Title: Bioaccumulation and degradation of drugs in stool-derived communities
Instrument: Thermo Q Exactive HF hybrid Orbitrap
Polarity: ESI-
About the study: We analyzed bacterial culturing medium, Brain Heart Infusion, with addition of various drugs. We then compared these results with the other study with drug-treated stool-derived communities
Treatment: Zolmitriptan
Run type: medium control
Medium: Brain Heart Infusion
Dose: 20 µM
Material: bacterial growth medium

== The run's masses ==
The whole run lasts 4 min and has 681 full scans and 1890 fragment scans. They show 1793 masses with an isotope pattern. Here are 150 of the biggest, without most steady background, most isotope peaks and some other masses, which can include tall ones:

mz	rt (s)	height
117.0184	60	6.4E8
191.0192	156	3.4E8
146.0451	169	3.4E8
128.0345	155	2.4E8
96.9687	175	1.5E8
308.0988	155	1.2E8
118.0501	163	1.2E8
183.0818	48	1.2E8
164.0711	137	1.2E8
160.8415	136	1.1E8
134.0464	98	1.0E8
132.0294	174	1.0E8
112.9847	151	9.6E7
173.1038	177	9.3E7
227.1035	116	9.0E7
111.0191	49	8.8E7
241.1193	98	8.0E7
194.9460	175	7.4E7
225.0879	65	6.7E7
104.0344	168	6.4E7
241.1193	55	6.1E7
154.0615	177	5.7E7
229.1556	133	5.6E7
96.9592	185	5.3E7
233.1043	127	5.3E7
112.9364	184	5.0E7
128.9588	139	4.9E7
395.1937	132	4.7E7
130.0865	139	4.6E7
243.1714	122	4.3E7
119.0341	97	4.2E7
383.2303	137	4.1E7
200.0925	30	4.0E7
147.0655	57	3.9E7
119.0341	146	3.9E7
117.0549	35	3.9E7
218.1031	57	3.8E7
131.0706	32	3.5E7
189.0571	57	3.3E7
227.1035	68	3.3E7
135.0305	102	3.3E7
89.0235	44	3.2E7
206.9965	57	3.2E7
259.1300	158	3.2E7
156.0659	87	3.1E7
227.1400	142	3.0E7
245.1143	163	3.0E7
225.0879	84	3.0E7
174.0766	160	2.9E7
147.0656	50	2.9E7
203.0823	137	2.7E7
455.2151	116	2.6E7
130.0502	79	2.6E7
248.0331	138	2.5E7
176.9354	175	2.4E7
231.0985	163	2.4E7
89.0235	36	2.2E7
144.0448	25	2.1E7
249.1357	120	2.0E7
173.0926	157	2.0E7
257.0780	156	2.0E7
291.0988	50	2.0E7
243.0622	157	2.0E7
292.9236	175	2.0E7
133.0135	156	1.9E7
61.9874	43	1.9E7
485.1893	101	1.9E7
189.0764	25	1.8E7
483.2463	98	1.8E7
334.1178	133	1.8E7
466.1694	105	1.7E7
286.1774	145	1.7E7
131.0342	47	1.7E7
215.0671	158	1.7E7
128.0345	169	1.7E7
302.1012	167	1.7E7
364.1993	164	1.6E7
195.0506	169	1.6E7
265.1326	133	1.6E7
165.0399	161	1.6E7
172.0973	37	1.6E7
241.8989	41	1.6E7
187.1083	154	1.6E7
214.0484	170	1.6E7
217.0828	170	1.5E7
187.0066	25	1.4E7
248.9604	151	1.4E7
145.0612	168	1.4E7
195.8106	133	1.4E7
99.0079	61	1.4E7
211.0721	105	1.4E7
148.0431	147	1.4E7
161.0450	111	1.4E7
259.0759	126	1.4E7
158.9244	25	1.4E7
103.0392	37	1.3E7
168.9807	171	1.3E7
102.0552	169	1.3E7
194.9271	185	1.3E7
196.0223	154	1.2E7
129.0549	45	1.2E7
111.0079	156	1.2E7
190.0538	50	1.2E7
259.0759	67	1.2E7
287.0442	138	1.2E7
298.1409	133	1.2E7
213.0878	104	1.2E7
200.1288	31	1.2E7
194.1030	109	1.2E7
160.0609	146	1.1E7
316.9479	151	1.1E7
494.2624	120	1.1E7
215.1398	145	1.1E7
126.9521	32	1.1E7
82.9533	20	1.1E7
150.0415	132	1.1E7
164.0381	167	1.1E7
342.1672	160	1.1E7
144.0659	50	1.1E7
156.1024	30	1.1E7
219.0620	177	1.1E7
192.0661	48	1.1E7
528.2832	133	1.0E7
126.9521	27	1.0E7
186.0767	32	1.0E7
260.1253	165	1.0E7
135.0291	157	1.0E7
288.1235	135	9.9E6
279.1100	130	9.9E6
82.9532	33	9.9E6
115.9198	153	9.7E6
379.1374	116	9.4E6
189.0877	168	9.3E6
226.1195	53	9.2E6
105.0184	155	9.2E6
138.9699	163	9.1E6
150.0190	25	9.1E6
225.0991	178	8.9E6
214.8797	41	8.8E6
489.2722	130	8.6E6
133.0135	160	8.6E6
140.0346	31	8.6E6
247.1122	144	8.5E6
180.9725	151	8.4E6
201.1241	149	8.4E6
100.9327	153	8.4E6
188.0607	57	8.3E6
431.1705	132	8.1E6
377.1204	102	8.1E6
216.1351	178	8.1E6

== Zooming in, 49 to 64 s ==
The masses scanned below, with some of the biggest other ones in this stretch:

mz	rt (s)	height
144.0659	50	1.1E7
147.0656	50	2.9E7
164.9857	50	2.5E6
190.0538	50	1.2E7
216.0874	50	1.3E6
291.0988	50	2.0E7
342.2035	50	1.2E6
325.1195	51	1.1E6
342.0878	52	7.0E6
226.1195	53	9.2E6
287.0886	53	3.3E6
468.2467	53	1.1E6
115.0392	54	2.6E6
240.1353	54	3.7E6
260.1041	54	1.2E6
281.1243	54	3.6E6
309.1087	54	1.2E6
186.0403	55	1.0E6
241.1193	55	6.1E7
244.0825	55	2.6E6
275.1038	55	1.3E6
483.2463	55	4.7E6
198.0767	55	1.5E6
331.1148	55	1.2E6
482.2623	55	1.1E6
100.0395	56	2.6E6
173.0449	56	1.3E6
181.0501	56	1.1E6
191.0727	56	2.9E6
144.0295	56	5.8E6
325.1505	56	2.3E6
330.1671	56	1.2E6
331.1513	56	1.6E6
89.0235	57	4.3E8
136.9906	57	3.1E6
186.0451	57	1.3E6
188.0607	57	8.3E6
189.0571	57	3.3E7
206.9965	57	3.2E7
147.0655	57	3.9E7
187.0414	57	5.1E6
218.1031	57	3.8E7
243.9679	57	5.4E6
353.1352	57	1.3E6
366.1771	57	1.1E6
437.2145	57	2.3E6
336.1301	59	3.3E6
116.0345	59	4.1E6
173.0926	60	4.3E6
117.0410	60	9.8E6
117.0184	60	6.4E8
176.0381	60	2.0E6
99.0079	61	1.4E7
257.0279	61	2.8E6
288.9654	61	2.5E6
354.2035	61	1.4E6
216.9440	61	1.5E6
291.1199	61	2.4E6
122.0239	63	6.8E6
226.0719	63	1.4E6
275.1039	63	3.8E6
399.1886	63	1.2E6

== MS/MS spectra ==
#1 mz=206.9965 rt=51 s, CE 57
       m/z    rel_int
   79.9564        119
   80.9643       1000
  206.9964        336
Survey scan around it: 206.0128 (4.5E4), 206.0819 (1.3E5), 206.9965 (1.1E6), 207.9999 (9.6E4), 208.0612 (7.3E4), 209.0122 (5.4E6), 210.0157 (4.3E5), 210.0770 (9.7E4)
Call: Likely formula C6H8O6S ([M-H]-, ion C6H7O6S-).
Candidates for C6H8O6S [M-H]-, with the chance of each:
2-(2,5-dioxooxolan-3-yl)ethanesulfonic acid, O=C1CC(CCS(=O)(=O)O)C(=O)O1 0.09
CC1=CC(=O)OCC1OS(=O)(=O)O (in silico) 0.07
2,7-dioxooxepane-4-sulfonic acid, O=C1CCC(S(=O)(=O)O)CC(=O)O1 0.06
other 0.78
Annotated peaks:
m/z 80.9643 HO3S- loss of C6H6O3
m/z 206.9964 precursor

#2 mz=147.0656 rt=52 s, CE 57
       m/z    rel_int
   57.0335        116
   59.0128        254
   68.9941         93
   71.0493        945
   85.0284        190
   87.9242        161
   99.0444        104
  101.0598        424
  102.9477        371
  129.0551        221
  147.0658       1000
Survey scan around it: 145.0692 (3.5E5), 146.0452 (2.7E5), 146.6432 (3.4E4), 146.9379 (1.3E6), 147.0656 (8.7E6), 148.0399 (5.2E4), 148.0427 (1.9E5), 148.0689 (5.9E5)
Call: Ion formula C6H11O4-; adduct and structure open.
Annotated peaks:
m/z 57.0335 C3H5O- loss of C3H6O3
m/z 59.0128 C2H3O2- loss of C4H8O2
m/z 71.0493 C4H7O- loss of C2H4O3
m/z 85.0284 C4H5O2- loss of C2H6O2
m/z 99.0444 C5H7O2- loss of CH4O2
m/z 101.0598 C5H9O2- loss of CH2O2
m/z 129.0551 C6H9O3- loss of H2O
m/z 147.0658 precursor

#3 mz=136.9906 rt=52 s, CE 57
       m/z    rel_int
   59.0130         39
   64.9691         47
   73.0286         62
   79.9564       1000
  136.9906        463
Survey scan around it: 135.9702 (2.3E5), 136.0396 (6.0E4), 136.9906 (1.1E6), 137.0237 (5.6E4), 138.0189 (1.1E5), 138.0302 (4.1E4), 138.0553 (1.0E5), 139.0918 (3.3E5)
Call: Likely formula C3H6O4S ([M-H]-, ion C3H5O4S-).
Candidates for C3H6O4S [M-H]-, with the chance of each:
2-oxopropane-1-sulfonic acid, CC(=O)CS(=O)(=O)O 0.12
oxiran-2-ylmethanesulfonic acid, O=S(=O)(O)CC1CO1 0.04
other 0.84
Annotated peaks:
m/z 64.9691 HO2S- loss of C3H4O2
m/z 73.0286 C3H5O2- loss of O2S
m/z 136.9906 precursor

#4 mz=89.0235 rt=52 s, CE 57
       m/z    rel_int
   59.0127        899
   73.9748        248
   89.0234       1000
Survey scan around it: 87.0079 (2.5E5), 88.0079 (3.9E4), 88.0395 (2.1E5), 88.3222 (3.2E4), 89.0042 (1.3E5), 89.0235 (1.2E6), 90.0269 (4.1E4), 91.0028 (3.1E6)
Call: Likely formula C3H6O3 ([M-H]-, ion C3H5O3-). This scan alone may not settle the call.
Candidates for C3H6O3 [M-H]-, with the chance of each:
3-hydroxypropionic acid, O=C(O)CCO 0.05
Methoxyacetic acid, COCC(=O)O 0.03
3-(hydroxymethyl)oxiran-2-ol, OCC1OC1O 0.03
other 0.89
Annotated peaks:
m/z 59.0127 C2H3O2- loss of CH2O
m/z 89.0234 precursor

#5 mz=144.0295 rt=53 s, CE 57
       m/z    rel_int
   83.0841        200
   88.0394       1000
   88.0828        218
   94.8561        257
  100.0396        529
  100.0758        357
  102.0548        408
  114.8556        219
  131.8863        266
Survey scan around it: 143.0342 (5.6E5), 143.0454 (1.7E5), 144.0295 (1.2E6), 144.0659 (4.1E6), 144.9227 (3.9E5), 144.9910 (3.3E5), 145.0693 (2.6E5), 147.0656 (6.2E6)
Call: Tentative composition C5H6NO4-. The spectrum may be mixed.

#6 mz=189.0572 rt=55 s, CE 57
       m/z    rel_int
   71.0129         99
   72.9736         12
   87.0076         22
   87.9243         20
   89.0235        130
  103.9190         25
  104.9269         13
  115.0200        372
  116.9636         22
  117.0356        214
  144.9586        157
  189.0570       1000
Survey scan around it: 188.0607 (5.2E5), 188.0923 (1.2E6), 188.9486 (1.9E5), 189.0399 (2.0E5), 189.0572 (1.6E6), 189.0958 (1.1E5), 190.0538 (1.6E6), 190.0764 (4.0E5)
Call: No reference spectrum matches. No confident formula.

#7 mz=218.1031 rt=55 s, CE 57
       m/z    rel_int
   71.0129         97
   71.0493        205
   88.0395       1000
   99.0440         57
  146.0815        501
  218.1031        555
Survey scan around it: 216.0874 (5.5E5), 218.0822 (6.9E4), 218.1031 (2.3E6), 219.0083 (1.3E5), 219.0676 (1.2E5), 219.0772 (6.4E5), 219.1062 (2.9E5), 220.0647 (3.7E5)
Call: Level 2: pantothenic acid | C9H17NO5 | [M-H]- | CC(C)(CO)C(O)C(=O)NCCC(=O)O. Belongs to Organic oxygen compounds / Organooxygen compounds.
Annotated peaks:
m/z 71.0129 C3H3O2- loss of C6H13NO3
m/z 71.0493 C4H7O- loss of C5H9NO4
m/z 88.0395 C3H6NO2- loss of C6H10O3
m/z 99.0440 C5H7O2- loss of C4H9NO3
m/z 146.0815 C6H12NO3- loss of C3H4O2
m/z 218.1031 precursor

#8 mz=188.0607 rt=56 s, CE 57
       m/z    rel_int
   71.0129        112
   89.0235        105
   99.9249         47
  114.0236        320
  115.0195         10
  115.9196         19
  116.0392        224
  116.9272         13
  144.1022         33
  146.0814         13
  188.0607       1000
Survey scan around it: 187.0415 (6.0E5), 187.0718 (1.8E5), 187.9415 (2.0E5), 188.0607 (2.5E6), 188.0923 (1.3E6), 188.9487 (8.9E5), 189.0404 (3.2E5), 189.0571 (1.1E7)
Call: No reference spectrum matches. No confident formula.

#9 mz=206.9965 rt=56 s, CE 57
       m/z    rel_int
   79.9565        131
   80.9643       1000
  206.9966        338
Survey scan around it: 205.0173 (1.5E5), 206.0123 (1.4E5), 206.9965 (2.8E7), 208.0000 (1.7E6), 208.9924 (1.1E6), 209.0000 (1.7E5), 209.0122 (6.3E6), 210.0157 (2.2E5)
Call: Likely formula C6H8O6S ([M-H]-, ion C6H7O6S-).
Candidates for C6H8O6S [M-H]-, with the chance of each:
hydroxy-[5-(hydroxymethyl)furan-2-yl]methanesulfonic acid, O=S(=O)(O)C(O)c1ccc(CO)o1 0.31
2-(2,5-dioxooxolan-3-yl)ethanesulfonic acid, O=C1CC(CCS(=O)(=O)O)C(=O)O1 0.05
(4-methyl-2,5-dioxooxolan-3-yl)methanesulfonic acid, CC1C(=O)OC(=O)C1CS(=O)(=O)O 0.05
4.5-Dimethyl-3-hydroxy-2,5-dihydrofuran-2-one sulfate, CC1=C(OS(=O)(=O)O)C(=O)OC1C 0.03
other 0.56
Annotated peaks:
m/z 80.9643 HO3S- loss of C6H6O3
m/z 206.9966 precursor

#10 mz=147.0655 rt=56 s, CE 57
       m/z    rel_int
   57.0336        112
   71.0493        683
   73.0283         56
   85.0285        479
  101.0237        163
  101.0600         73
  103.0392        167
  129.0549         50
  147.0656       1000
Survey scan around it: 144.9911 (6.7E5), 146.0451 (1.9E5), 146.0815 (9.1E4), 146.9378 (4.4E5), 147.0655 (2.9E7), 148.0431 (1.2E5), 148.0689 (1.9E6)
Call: Ion formula C6H11O4-; adduct and structure open.
Annotated peaks:
m/z 57.0336 C3H5O- loss of C3H6O3
m/z 71.0493 C4H7O- loss of C2H4O3
m/z 73.0283 C3H5O2- loss of C3H6O2
m/z 85.0285 C4H5O2- loss of C2H6O2
m/z 101.0237 C4H5O3- loss of C2H6O
m/z 101.0600 C5H9O2- loss of CH2O2
m/z 103.0392 C4H7O3- loss of C2H4O
m/z 129.0549 C6H9O3- loss of H2O
m/z 147.0656 precursor

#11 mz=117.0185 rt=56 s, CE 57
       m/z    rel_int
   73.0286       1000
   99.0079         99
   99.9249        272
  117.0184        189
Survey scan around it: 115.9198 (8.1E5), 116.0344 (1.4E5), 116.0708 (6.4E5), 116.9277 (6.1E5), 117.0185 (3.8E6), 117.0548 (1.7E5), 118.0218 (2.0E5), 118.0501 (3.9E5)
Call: Ion formula C4H5O4-; adduct and structure open.
Annotated peaks:
m/z 73.0286 C3H5O2- loss of CO2
m/z 99.0079 C4H3O3- loss of H2O
m/z 117.0184 precursor

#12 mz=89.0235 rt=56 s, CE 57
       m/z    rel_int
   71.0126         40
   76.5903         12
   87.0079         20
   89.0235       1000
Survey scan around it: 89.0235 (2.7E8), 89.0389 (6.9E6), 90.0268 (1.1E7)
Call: Likely formula C3H6O3 ([M-H]-, ion C3H5O3-). This scan alone may not settle the call.
Candidates for C3H6O3 [M-H]-, with the chance of each:
Lactic acid, CC(O)C(=O)O 0.13
Dihydroxyacetone, O=C(CO)CO 0.08
1-hydroperoxyprop-2-en-1-ol, C=CC(O)OO 0.03
other 0.76
Annotated peaks:
m/z 71.0126 C3H3O2- loss of H2O
m/z 89.0235 precursor

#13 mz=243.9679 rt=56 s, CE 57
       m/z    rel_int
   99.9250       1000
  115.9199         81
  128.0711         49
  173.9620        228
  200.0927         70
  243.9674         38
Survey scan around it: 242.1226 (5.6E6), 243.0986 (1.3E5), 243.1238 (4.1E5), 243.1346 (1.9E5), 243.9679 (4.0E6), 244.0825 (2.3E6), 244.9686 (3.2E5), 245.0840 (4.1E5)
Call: Likely inorganic or metal-containing ion.

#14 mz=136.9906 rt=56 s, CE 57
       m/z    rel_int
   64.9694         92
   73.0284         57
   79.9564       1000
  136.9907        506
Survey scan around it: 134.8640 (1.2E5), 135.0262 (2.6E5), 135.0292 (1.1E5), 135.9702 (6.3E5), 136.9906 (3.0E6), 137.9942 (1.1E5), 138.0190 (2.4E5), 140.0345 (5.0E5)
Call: Likely formula C3H6O4S ([M-H]-, ion C3H5O4S-).
Candidates for C3H6O4S [M-H]-, with the chance of each:
2-oxopropane-1-sulfonic acid, CC(=O)CS(=O)(=O)O 0.12
oxiran-2-ylmethanesulfonic acid, O=S(=O)(O)CC1CO1 0.04
other 0.84
Annotated peaks:
m/z 64.9694 HO2S- loss of C3H4O2
m/z 73.0284 C3H5O2- loss of O2S
m/z 136.9907 precursor

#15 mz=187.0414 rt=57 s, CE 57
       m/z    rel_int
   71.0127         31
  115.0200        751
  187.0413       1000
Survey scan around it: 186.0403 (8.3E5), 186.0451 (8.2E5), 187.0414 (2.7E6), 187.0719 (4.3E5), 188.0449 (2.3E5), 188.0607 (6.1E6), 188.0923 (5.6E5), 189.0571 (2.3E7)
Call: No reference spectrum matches. Ranked ion formulas (unconfirmed): C8H11O3S-, score 0.52. Top candidate: [M-H]- of C8H12O3S. Under C8H11O3S-: fragment formulas: 115.0200 C5H7OS-, 71.0127 C3H3O2-.

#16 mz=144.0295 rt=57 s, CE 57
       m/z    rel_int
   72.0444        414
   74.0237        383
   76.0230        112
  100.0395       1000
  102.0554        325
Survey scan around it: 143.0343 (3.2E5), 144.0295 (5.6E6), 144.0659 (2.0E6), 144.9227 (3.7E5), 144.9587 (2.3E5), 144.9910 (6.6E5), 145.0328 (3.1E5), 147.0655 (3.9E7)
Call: Likely formula C5H7NO4 ([M-H]-, ion C5H6NO4-).
Candidates for C5H7NO4 [M-H]-, with the chance of each:
2-(2-oxopropanoylamino)acetic acid, CC(=O)C(=O)NCC(=O)O 0.18
2-(oxaldehydoylamino)propanoic acid, CC(NC(=O)C=O)C(=O)O 0.04
other 0.78
Annotated peaks:
m/z 72.0444 C3H6NO- loss of C2O3
m/z 74.0237 C2H4NO2- loss of C3H2O2
m/z 100.0395 C4H6NO2- loss of CO2

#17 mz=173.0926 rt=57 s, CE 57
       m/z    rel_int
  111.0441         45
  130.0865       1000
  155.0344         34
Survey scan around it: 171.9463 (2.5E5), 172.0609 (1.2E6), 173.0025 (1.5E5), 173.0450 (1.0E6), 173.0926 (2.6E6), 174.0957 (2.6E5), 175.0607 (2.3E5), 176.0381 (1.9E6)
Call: Likely formula C7H14N2O3 ([M-H]-, ion C7H13N2O3-). Likely class: Carboxylic acids and derivatives.
Annotated peaks:
m/z 111.0441 C6H7O2- loss of CH6N2O
m/z 130.0865 C6H12NO2- loss of HNCO

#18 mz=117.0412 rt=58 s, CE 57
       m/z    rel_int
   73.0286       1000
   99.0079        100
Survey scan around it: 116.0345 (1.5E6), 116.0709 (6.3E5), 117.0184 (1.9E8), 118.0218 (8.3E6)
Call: Tentative composition C2H5N4O2-. This scan alone may not settle the call. The spectrum may be mixed.
Candidates for C2H6N4O2 [M-H]-, with the chance of each:
Biurea, NC(=O)NNC(N)=O 0.18
other 0.82

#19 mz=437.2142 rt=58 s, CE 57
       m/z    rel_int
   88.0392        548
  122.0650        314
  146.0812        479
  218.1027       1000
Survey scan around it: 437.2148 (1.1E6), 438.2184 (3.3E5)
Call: Comes out with scan 7, and the two masses fit one molecule, C9H17NO5, as [M-H]- there and [2M-H]- here. So this ion is probably C18H33N2O10-.
Annotated peaks:
m/z 88.0392 C3H6NO2-
m/z 146.0812 C6H12NO3-
m/z 218.1027 C9H16NO5-

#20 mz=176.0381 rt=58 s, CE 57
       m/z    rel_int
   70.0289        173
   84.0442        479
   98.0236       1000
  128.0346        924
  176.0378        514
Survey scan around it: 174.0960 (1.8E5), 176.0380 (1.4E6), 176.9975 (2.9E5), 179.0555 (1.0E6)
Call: [M-H]- of C6H11NO3S, probably N-formyl-l-methionine, CSCCC(NC=O)C(=O)O. Likely class: Carboxylic acids and derivatives.
Candidates for C6H11NO3S [M-H]-, with the chance of each:
N-formyl-l-methionine, CSCCC(NC=O)C(=O)O 0.74
other 0.26
Annotated peaks:
m/z 70.0289 C3H4NO- loss of C3H6O2S
m/z 84.0442 C4H6NO- loss of C2H4O2S
m/z 98.0236 C4H4NO2- loss of C2H6OS
m/z 128.0346 C5H6NO3- loss of CH4S
m/z 176.0378 precursor

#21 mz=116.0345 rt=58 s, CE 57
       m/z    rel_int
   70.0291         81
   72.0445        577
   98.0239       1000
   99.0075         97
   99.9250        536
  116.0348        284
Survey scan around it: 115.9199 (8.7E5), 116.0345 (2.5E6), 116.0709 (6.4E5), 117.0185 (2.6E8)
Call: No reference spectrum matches. No confident formula. Precursor loses H2O to 98.0239, CO2 to 72.0445.

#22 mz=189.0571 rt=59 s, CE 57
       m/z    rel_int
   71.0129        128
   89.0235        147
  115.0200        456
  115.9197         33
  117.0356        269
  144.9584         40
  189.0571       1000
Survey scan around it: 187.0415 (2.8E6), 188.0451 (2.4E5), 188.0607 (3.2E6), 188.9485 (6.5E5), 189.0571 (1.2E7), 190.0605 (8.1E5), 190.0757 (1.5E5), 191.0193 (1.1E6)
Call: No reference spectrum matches. Ranked ion formulas (unconfirmed): C8H13O3S-, score 0.57. Top candidate: [M-H]- of C8H14O3S. Under C8H13O3S-: assigned ions: 117.0356 C5H9OS-, 115.0200 C5H7OS-, 89.0235 C3H5O3-, 71.0129 C3H3O2-.

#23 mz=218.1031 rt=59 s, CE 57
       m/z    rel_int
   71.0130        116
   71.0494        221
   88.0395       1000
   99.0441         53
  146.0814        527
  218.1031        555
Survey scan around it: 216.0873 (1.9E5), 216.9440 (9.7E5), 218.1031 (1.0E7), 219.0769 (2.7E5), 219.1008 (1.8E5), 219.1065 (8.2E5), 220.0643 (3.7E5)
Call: pantothenic acid, C9H17NO5, [M-H]-, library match (level 2). SMILES CC(C)(CO)C(O)C(=O)NCCC(=O)O. (Organic oxygen compounds > Organooxygen compounds).
Annotated peaks:
m/z 71.0130 C3H3O2- loss of C6H13NO3
m/z 71.0494 C4H7O- loss of C5H9NO4
m/z 88.0395 C3H6NO2- loss of C6H10O3
m/z 99.0441 C5H7O2- loss of C4H9NO3
m/z 146.0814 C6H12NO3- loss of C3H4O2
m/z 218.1031 precursor

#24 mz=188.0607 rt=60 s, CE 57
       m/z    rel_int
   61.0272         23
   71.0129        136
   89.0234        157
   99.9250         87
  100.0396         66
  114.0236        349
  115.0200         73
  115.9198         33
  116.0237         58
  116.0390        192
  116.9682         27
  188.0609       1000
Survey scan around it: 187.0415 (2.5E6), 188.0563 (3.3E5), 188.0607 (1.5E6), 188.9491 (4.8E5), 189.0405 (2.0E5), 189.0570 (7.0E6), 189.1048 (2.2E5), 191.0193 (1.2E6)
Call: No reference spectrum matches. No confident formula.

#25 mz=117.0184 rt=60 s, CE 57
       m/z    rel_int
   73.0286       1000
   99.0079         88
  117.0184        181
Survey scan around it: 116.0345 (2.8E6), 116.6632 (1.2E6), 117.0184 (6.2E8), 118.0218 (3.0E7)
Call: Likely formula C4H6O4 ([M-H]-, ion C4H5O4-).
Candidates for C4H6O4 [M-H]-, with the chance of each:
Succinic acid, O=C(O)CCC(=O)O 0.44
Methylmalonic acid, CC(C(=O)O)C(=O)O 0.05
other 0.51
Annotated peaks:
m/z 73.0286 C3H5O2- loss of CO2
m/z 99.0079 C4H3O3- loss of H2O
m/z 117.0184 precursor

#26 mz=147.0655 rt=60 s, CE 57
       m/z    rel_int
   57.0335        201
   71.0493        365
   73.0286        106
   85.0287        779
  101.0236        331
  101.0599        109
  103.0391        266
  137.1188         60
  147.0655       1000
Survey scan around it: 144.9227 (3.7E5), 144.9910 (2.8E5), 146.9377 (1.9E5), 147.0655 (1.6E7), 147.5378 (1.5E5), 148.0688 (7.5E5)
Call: Ion formula C6H11O4-; adduct and structure open.
Annotated peaks:
m/z 57.0335 C3H5O- loss of C3H6O3
m/z 71.0493 C4H7O- loss of C2H4O3
m/z 73.0286 C3H5O2- loss of C3H6O2
m/z 85.0287 C4H5O2- loss of C2H6O2
m/z 101.0236 C4H5O3- loss of C2H6O
m/z 101.0599 C5H9O2- loss of CH2O2
m/z 103.0391 C4H7O3- loss of C2H4O
m/z 147.0655 precursor

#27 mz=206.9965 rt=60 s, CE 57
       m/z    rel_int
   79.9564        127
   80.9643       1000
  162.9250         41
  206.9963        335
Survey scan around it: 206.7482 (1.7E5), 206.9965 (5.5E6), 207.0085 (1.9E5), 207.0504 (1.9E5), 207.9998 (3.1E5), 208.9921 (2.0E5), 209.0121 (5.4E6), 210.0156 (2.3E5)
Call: Likely formula C6H8O6S ([M-H]-, ion C6H7O6S-).
Candidates for C6H8O6S [M-H]-, with the chance of each:
2-(2,5-dioxooxolan-3-yl)ethanesulfonic acid, O=C1CC(CCS(=O)(=O)O)C(=O)O1 0.10
hydroxy-[5-(hydroxymethyl)furan-2-yl]methanesulfonic acid, O=S(=O)(O)C(O)c1ccc(CO)o1 0.06
other 0.84
Annotated peaks:
m/z 80.9643 HO3S- loss of C6H6O3
m/z 206.9963 precursor

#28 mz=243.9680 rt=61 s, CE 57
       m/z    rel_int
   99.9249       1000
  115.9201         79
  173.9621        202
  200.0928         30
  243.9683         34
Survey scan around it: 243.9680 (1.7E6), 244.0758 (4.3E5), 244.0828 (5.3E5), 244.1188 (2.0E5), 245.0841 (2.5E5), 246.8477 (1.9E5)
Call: Likely inorganic or metal-containing ion.

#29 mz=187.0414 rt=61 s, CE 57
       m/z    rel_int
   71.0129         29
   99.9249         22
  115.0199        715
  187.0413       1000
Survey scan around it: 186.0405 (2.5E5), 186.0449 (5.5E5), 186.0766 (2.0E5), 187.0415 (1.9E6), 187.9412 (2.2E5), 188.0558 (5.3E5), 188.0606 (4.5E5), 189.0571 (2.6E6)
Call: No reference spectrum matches. Ranked ion formulas (unconfirmed): C8H11O3S-, score 0.25.

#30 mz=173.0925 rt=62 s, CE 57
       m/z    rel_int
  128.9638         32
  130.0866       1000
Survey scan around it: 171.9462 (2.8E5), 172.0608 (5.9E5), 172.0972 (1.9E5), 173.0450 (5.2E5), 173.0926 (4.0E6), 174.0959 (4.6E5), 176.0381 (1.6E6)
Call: Likely formula C7H14N2O3 ([M-H]-, ion C7H13N2O3-). Likely class: Carboxylic acids and derivatives.
Candidates for C7H14N2O3 [M-H]-, with the chance of each:
CC(C)CC(NC(N)=O)C(=O)O 0.19
2-(carbamoylamino)-3-methylpentanoic acid, CCC(C)C(NC(N)=O)C(=O)O 0.15
other 0.66
Annotated peaks:
m/z 130.0866 C6H12NO2- loss of HNCO

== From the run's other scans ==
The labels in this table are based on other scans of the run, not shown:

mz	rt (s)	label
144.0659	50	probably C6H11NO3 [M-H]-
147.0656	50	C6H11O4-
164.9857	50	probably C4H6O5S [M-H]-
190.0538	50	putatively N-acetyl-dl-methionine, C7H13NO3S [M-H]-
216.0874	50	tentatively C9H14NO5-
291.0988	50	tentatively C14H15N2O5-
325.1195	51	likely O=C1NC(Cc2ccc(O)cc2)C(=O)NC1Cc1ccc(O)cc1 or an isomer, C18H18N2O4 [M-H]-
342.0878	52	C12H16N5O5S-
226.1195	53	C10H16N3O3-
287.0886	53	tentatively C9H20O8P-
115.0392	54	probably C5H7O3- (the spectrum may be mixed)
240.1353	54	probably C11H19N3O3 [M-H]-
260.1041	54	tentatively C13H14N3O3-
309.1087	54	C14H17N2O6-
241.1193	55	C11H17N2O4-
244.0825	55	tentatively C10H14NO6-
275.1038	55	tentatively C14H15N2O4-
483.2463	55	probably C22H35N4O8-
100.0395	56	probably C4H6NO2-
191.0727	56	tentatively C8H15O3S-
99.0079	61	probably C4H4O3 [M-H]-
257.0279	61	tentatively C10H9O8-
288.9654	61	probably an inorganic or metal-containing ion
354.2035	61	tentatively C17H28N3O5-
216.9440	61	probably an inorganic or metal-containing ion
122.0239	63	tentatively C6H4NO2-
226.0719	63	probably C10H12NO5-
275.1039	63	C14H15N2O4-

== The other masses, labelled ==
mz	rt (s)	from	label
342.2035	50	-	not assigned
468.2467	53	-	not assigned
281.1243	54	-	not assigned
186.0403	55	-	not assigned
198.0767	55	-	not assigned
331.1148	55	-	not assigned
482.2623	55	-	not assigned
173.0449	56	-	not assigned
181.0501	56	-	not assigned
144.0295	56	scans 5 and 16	probably C5H7NO4 [M-H]-
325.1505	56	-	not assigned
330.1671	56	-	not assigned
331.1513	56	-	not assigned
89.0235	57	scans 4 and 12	probably C3H6O3 [M-H]-
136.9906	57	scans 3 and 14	probably C3H6O4S [M-H]-
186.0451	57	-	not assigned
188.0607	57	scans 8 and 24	not assigned
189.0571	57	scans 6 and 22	not assigned
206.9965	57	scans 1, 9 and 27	probably C6H8O6S [M-H]-
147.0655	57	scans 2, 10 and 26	C6H11O4-
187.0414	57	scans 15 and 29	not assigned
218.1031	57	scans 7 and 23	putatively pantothenic acid, C9H17NO5 [M-H]-
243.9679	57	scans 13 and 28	probably an inorganic or metal-containing ion
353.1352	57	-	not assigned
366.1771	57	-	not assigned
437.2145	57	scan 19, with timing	probably [2M-H]- of the molecule that gives 218.1031 (putatively pantothenic acid)
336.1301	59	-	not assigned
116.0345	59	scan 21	not assigned
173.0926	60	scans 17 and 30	probably C7H14N2O3 [M-H]-
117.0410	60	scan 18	tentatively C2H5N4O2- (the spectrum may be mixed)
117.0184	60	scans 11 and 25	probably C4H6O4 [M-H]-
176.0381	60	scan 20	likely N-formyl-l-methionine, C6H11NO3S [M-H]-
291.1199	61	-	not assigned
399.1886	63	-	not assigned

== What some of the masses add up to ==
- At 57 s, 2 masses probably come from one molecule, putatively pantothenic acid (C9H17NO5): 218.1031 [M-H]- and 437.2145 [2M-H]-.